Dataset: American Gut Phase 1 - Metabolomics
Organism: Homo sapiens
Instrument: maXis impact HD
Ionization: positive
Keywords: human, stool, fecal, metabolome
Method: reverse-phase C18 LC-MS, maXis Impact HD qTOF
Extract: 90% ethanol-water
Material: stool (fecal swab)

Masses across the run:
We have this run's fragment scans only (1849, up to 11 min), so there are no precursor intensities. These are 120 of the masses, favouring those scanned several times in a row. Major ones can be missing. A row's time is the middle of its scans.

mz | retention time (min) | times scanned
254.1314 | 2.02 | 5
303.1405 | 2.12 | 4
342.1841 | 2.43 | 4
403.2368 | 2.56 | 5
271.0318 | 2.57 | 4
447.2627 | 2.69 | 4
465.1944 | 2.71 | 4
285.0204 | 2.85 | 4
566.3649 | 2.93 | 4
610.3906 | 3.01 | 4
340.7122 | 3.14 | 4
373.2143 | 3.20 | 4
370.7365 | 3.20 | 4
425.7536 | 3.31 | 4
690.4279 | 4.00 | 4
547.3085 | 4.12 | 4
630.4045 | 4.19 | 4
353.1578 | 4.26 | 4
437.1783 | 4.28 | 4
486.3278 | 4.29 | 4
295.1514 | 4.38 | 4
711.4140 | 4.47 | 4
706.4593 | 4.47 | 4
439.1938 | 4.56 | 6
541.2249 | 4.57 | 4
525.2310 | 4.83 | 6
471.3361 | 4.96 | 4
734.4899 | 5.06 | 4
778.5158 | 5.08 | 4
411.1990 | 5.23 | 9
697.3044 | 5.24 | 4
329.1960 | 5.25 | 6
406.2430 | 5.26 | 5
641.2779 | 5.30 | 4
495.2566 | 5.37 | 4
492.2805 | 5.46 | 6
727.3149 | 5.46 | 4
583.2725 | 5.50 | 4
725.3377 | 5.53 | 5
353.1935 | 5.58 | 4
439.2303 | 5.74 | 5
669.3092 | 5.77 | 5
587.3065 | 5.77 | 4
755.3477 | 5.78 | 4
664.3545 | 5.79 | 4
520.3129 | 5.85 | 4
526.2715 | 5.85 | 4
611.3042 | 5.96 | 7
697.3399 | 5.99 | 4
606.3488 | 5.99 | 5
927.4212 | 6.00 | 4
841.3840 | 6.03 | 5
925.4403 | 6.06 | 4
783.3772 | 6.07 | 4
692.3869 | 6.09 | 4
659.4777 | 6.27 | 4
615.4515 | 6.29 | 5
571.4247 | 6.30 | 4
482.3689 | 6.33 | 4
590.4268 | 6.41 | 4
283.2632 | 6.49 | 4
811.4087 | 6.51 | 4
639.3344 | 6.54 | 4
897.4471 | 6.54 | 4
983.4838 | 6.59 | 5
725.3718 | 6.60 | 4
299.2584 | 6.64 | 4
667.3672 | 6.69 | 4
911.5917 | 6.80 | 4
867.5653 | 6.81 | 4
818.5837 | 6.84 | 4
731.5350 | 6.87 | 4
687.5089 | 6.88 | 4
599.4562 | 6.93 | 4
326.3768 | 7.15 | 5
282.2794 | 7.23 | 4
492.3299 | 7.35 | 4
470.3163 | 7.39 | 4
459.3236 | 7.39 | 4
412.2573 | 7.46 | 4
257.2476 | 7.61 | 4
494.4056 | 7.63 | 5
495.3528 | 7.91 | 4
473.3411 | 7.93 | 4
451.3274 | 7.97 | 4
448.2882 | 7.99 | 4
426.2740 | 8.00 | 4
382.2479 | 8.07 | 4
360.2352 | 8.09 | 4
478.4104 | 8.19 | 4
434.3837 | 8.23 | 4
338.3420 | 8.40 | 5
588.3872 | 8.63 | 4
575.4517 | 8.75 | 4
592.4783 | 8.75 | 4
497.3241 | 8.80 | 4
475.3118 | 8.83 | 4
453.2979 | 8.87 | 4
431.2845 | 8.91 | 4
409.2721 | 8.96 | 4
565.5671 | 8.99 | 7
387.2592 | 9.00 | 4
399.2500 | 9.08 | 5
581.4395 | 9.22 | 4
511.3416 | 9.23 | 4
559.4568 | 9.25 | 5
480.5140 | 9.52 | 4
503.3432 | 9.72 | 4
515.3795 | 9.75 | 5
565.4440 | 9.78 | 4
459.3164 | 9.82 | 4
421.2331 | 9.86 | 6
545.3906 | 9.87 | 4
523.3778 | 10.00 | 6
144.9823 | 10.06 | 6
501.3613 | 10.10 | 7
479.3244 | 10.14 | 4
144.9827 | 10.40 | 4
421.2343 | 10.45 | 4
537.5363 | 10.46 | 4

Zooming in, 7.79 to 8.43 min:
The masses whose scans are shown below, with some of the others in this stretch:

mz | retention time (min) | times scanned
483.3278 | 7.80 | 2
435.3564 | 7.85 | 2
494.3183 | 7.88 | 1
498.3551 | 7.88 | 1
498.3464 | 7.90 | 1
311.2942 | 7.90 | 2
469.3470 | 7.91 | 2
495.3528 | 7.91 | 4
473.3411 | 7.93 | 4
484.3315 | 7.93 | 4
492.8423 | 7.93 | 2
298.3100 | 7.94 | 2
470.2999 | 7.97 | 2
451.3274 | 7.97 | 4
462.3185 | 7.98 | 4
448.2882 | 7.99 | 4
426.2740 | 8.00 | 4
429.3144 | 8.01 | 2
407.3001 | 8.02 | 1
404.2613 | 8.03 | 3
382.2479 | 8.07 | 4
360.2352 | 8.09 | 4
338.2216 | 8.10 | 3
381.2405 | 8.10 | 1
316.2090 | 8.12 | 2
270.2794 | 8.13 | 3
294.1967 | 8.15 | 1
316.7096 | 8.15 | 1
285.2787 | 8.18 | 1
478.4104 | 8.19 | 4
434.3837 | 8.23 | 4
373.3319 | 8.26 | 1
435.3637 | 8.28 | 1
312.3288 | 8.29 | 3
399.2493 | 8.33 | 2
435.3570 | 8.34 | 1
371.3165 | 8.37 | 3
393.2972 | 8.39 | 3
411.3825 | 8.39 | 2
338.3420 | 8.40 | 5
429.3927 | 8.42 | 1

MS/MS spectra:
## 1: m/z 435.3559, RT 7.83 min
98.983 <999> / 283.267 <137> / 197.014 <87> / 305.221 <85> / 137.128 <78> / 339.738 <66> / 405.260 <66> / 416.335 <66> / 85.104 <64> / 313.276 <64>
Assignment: Tentatively 2-amino-6-(octadecanoylamino)hexanoic acid, CCCCCCCCCCCCCCCCCC(=O)NCCCCC(N)C(=O)O or a related isomer (C24H48N2O3, [M+Na]+). This scan alone may not settle the call.
Annotated peaks: 305.221: C16H30N2NaO2+ (C8H18O lost)

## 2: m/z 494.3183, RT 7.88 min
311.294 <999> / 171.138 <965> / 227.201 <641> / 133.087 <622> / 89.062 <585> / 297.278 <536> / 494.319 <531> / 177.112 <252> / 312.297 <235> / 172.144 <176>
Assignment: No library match. Formula: undetermined.

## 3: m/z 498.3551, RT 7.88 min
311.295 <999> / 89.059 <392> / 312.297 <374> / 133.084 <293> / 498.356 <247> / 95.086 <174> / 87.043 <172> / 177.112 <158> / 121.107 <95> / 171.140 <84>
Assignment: Best ion formula, uncertain: C24H53NO7P+. This scan alone may not settle the call.
Annotated peaks: 87.043: C4H7O2+; 95.086: C7H11+; 311.295: C20H39O2+; 498.356: C24H53NO7P+ precursor
Chance of each structure for C24H49O7P [M+NH4]+: CCCCCCCCC=CCCCCCCCCOCCOCCOCCOP(=O)(O)O, p=24%; other, p=76%

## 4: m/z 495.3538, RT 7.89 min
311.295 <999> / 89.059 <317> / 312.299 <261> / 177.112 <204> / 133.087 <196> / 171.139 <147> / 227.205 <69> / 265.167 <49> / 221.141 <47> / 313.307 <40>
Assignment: Best ion formula, uncertain: C24H52N2O6P+. This scan alone may not settle the call.
Annotated peaks: 265.167: C11H26N2O3P+; 311.295: C20H39O2+ (C4H13N2O4P lost)

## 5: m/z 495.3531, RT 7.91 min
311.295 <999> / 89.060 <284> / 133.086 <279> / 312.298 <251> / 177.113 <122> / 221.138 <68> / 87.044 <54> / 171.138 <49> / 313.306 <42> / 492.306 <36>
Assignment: Best ion formula, uncertain: C24H52N2O6P+. This scan alone may not settle the call.
Annotated peaks: 87.044: C4H7O2+; 171.138: C10H19O2+; 311.295: C20H39O2+ (C4H13N2O4P lost)

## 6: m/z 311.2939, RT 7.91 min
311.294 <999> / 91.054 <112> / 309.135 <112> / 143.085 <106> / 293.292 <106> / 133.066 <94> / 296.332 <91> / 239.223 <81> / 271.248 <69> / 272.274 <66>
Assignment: Ion C20H39O2+, likely [M+H]+ of C20H38O2; structure open.

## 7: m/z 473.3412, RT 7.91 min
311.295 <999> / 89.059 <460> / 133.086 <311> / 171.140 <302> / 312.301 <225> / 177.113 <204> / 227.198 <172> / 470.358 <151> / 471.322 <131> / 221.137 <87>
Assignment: Best ion formula, uncertain: C31H46NaO2+. This scan alone may not settle the call.

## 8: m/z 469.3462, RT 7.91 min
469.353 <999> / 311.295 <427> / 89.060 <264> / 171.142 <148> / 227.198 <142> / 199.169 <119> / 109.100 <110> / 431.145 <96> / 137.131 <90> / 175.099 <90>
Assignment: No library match. Formula: undetermined. Fragments with one fitting formula: 137.131 C10H17+, 89.060 C4H9O2+. Possible markers: 89.060 (polyethylene glycol unit).

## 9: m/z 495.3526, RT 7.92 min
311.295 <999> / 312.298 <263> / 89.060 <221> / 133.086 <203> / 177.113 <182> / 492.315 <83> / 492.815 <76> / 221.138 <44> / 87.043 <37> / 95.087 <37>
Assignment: Best ion formula, uncertain: C24H52N2O6P+. This scan alone may not settle the call.
Annotated peaks: 311.295: C20H39O2+ (C4H13N2O4P lost)

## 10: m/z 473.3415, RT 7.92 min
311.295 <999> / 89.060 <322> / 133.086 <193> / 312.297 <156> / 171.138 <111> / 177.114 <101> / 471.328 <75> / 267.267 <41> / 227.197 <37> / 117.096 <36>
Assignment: Likely Phylloquinone, CC(=CCC1=C(C)C(=O)c2ccccc2C1=O)CCCC(C)CCCC(C)CCCC(C)C or a close isomer (C31H46O2, [M+Na]+). This scan alone may not settle the call.
Annotated peaks: 171.138: C10H19O2+; 267.267: C18H35O+; 311.295: C20H39O2+ (C11H7Na lost)
Chance of each structure for C31H46O2 [M+Na]+: Phylloquinone, CC(=CCC1=C(C)C(=O)c2ccccc2C1=O)CCCC(C)CCCC(C)CCCC(C)C, p=41%; other, p=59%

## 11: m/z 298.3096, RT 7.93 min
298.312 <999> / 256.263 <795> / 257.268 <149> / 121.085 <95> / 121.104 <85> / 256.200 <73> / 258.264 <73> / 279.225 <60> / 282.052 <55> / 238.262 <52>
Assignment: Ion C19H40NO+, likely [M+H]+ of C19H39NO; structure open. This scan alone may not settle the call.
Annotated peaks: 256.263: C16H34NO+ (C3H6 lost); 298.312: C19H40NO+ precursor

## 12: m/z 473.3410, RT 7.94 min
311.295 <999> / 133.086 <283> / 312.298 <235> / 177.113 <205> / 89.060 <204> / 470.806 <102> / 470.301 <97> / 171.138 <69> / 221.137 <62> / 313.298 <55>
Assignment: Likely Phylloquinone, CC(=CCC1=C(C)C(=O)c2ccccc2C1=O)CCCC(C)CCCC(C)CCCC(C)C or a close isomer (C31H46O2, [M+Na]+). This scan alone may not settle the call.
Annotated peaks: 171.138: C10H19O2+; 311.295: C20H39O2+ (C11H7Na lost)
Chance of each structure for C31H46O2 [M+Na]+: Phylloquinone, CC(=CCC1=C(C)C(=O)c2ccccc2C1=O)CCCC(C)CCCC(C)CCCC(C)C, p=41%; other, p=59%

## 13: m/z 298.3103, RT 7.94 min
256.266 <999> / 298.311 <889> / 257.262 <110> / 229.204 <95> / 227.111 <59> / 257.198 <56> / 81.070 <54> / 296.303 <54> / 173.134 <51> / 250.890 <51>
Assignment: The ion is C19H40NO+. This scan alone may not settle the call.

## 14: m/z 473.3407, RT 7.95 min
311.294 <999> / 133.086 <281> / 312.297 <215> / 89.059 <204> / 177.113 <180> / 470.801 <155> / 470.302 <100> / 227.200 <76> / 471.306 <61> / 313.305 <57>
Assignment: Likely Phylloquinone, CC(=CCC1=C(C)C(=O)c2ccccc2C1=O)CCCC(C)CCCC(C)CCCC(C)C or a close isomer (C31H46O2, [M+Na]+). This scan alone may not settle the call.
Annotated peaks: 227.200: C14H27O2+; 311.294: C20H39O2+ (C11H7Na lost)
Chance of each structure for C31H46O2 [M+Na]+: Phylloquinone, CC(=CCC1=C(C)C(=O)c2ccccc2C1=O)CCCC(C)CCCC(C)CCCC(C)C, p=36%; other, p=64%

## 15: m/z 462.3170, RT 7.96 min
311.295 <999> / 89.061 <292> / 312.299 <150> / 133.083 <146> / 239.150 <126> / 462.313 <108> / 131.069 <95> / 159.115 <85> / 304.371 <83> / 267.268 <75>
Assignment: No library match. Formula: undetermined.

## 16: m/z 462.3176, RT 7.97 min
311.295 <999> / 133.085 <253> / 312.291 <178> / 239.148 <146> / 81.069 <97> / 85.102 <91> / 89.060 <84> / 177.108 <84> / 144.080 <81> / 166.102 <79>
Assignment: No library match. Formula: undetermined. Fragments with one fitting formula: 144.080 C10H10N+, 89.060 C4H9O2+, 85.102 C6H13+.

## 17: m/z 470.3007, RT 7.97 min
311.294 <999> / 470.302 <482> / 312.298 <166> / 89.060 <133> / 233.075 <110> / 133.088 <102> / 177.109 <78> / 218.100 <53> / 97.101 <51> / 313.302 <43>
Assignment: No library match. Formula: undetermined. Fragments with one fitting formula: 97.101 C7H13+, 89.060 C4H9O2+.

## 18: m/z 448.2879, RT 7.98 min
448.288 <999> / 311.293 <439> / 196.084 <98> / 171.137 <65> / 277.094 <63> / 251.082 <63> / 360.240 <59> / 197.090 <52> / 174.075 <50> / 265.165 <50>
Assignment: Best ion formula, uncertain: C26H42NO3S+. Another ion of the same compound would help confirm this.
Annotated peaks: 171.137: C10H19O2+; 265.165: C15H23NO3+•; 311.293: C20H39O2+ (C6H3NOS lost); 448.288: C26H42NO3S+ precursor

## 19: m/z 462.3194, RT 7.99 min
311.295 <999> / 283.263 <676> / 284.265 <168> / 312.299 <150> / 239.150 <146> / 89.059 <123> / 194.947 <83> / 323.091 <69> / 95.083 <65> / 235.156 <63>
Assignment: Best ion formula, uncertain: C27H44NO5+. This scan alone may not settle the call.
Annotated peaks: 239.150: C13H21NO3+•; 283.263: C18H35O2+ (C9H9NO3 lost); 311.295: C20H39O2+ (C7H5NO3 lost)
Chance of each structure for C27H40O5 [M+NH4]+: CC1CCC2(OC1)OC1CC3C4CCC5CC(O)CCC5(C)C4C(=O)C(=O)C3(C)C1C2C, p=10%; CC1COC2(OC3CC4C5CCC6CC(O)CCC6(C)C5CC(=O)C4(C)C3C2C)C(=O)C1, p=8%; Kammogenin, CC1CCC2(OC1)OC1CC3C4CC=C5CC(O)C(O)CC5(C)C4CC(=O)C3(C)C1C2C, p=7%; Nummularogenin, CC1CCC2(OC1)OC1CC3C4CCC5CC(O)C(=O)CC5(C)C4CC(=O)C3(C)C1C2C, p=3%; other, p=72%

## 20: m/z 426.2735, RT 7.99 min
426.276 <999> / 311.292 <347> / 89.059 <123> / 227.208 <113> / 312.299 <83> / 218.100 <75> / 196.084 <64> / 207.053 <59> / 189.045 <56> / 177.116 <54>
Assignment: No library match. Formula: undetermined. Fragments with one fitting formula: 89.059 C4H9O2+. Possible markers: 89.059 (polyethylene glycol unit).

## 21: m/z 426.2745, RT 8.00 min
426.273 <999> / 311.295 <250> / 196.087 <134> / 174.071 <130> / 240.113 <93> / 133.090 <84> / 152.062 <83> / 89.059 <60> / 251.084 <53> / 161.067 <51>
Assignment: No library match. Formula: undetermined. Fragments with one fitting formula: 89.059 C4H9O2+. Possible markers: 89.059 (polyethylene glycol unit).

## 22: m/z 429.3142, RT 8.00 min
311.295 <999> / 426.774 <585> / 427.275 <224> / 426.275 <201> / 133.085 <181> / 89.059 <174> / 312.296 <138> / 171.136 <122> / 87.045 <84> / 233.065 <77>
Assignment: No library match. Formula: undetermined. Fragments with one fitting formula: 89.059 C4H9O2+, 87.045 C4H7O2+. Possible markers: 89.059 (polyethylene glycol unit).

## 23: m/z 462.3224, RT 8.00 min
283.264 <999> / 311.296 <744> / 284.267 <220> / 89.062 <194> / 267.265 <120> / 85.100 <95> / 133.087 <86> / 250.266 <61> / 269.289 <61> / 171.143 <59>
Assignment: Best ion formula, uncertain: C27H44NO5+. This scan alone may not settle the call.

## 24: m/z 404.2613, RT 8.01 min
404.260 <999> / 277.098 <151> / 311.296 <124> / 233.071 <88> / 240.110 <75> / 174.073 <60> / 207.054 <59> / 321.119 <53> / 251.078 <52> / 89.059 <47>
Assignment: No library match. Formula: undetermined. Fragments with one fitting formula: 89.059 C4H9O2+. Possible markers: 89.059 (polyethylene glycol unit).

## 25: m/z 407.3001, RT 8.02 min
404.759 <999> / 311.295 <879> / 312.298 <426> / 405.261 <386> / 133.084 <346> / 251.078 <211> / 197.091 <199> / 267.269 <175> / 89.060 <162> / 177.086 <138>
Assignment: Best ion formula, uncertain: C21H43O7+. This scan alone may not settle the call. Much of the strong signal is not assigned to this ion.

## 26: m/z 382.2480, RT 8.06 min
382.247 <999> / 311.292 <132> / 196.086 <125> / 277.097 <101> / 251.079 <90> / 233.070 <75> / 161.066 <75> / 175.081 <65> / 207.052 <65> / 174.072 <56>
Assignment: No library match. Formula: undetermined.

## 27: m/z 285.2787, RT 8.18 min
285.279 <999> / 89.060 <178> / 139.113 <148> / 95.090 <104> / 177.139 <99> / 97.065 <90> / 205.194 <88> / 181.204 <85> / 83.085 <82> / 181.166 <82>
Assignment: The ion is C18H37O2+.

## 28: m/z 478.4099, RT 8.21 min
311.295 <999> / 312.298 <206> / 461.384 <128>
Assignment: The ion is C26H56NO6+. Much of the strong signal is not assigned to this ion.

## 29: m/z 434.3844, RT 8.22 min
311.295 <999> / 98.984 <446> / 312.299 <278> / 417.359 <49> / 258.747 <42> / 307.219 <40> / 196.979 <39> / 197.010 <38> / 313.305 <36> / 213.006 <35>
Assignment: The ion is C24H52NO5+. Much of the strong signal is not assigned to this ion.

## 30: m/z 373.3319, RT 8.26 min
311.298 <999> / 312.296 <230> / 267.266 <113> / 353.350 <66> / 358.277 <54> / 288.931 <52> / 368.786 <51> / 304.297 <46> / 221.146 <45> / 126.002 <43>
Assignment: The ion is C22H45O4+. This scan alone may not settle the call. Much of the strong signal is not assigned to this ion.

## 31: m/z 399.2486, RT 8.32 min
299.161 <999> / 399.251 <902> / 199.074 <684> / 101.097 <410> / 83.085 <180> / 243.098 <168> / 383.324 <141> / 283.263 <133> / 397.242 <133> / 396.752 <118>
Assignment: Likely Tri(butoxyethyl)phosphate, CCCCOCCOP(=O)(OCCOCCCC)OCCOCCCC (C18H39O7P, [M+H]+). Likely class: Organic phosphoric acids and derivatives. This scan alone may not settle the call.
Annotated peaks: 83.085: C6H11+; 243.098: C8H20O6P+ (C10H20O lost); 299.161: C12H28O6P+ (*OP(=O)(OCCOCCCC)OCCOCCCC); 399.251: C18H40O7P+ precursor
Chance of each structure for C18H39O7P [M+H]+: Tri(butoxyethyl)phosphate, CCCCOCCOP(=O)(OCCOCCCC)OCCOCCCC, p=89%; other, p=11%

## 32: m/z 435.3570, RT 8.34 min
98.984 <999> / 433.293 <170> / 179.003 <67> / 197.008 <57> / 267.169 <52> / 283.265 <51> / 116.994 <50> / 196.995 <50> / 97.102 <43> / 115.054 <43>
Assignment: Tentatively Tris(2-ethylhexyl)phosphate, CCCCC(CC)COP(=O)(OCC(CC)CCCC)OCC(CC)CCCC (C24H51O4P, [M+H]+). Likely class: Organic phosphoric acids and derivatives.
Annotated peaks: 98.984: H4O4P+
Chance of each structure for C24H51O4P [M+H]+: Tris(2-ethylhexyl)phosphate, CCCCC(CC)COP(=O)(OCC(CC)CCCC)OCC(CC)CCCC, p=63%; dodecyl dihexyl phosphate, CCCCCCCCCCCCOP(=O)(OCCCCCC)OCCCCCC, p=8%; trioctyl phosphate, CCCCCCCCOP(=O)(OCCCCCCCC)OCCCCCCCC, p=6%; didodecyl hydrogen phosphate, CCCCCCCCCCCCOP(=O)(O)OCCCCCCCCCCCC, p=3%; other, p=20%

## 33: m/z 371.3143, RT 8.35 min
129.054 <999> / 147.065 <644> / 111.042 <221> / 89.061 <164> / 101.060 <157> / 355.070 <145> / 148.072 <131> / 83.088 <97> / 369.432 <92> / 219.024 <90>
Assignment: The ion is C22H43O4+. This scan alone may not settle the call.
Annotated peaks: 101.060: C5H9O2+; 129.054: C6H9O3+; 147.065: C6H11O4+

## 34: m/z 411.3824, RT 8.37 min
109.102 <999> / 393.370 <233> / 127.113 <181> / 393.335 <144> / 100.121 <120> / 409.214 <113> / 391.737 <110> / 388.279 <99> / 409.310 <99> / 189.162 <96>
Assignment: Best ion formula, uncertain: C26H51O3+. Likely class: Fatty Acyls.
Annotated peaks: 109.102: C8H13+; 393.370: C26H49O2+ (H2O lost)

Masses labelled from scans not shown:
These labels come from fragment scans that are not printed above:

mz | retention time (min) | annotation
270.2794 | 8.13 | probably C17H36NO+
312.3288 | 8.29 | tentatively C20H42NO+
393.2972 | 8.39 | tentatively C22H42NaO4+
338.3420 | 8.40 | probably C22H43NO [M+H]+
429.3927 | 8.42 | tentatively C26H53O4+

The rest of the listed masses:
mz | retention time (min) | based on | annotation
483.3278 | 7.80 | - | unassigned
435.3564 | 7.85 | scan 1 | tentatively 2-amino-6-(octadecanoylamino)hexanoic acid or an isomer, C24H48N2O3 [M+Na]+
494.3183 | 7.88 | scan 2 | unassigned
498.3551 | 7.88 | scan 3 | tentatively C24H53NO7P+
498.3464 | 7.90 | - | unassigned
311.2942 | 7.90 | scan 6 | probably C20H38O2 [M+H]+
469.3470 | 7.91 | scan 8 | unassigned
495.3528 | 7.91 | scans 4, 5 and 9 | tentatively C24H52N2O6P+
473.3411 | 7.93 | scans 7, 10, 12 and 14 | likely Phylloquinone or an isomer, C31H46O2 [M+Na]+, though it lies in a PEG-type series
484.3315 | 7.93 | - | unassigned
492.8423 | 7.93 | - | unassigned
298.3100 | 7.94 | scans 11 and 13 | probably C19H39NO [M+H]+
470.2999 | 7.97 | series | probably an ethoxylated polymer, in a series with steps of C2H4O
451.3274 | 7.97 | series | probably an ethoxylated polymer, in a series with steps of C2H4O
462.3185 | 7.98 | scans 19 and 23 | tentatively C27H44NO5+
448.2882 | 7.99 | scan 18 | tentatively C26H42NO3S+, in a PEG-type series, so probably a contaminant
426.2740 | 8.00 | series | probably an ethoxylated polymer, in a series with steps of C2H4O
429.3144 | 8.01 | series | probably an ethoxylated polymer, in a series with steps of C2H4O
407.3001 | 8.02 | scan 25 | tentatively C21H43O7+ (the spectrum may be mixed), in a PEG-type series, so probably a contaminant
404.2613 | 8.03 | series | probably an ethoxylated polymer, in a series with steps of C2H4O
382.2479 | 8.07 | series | probably an ethoxylated polymer, in a series with steps of C2H4O
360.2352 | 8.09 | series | probably an ethoxylated polymer, in a series with steps of C2H4O
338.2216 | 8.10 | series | probably an ethoxylated polymer, in a series with steps of C2H4O
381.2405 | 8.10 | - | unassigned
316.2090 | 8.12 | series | probably an ethoxylated polymer, in a series with steps of C2H4O
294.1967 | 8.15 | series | probably an ethoxylated polymer, in a series with steps of C2H4O
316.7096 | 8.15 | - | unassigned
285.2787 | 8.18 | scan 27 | probably C18H37O2+
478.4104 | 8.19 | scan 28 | probably C26H56NO6+ (the spectrum may be mixed)
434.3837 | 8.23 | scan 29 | probably C24H52NO5+ (the spectrum may be mixed)
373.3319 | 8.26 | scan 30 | probably C22H45O4+ (the spectrum may be mixed)
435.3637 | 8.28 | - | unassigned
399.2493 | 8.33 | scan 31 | likely Tri(butoxyethyl)phosphate, C18H39O7P [M+H]+, usually a lab contaminant
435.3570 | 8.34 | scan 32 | tentatively Tris(2-ethylhexyl)phosphate, C24H51O4P [M+H]+, usually a lab contaminant
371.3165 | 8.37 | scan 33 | probably C22H43O4+
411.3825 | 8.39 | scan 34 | tentatively C26H51O3+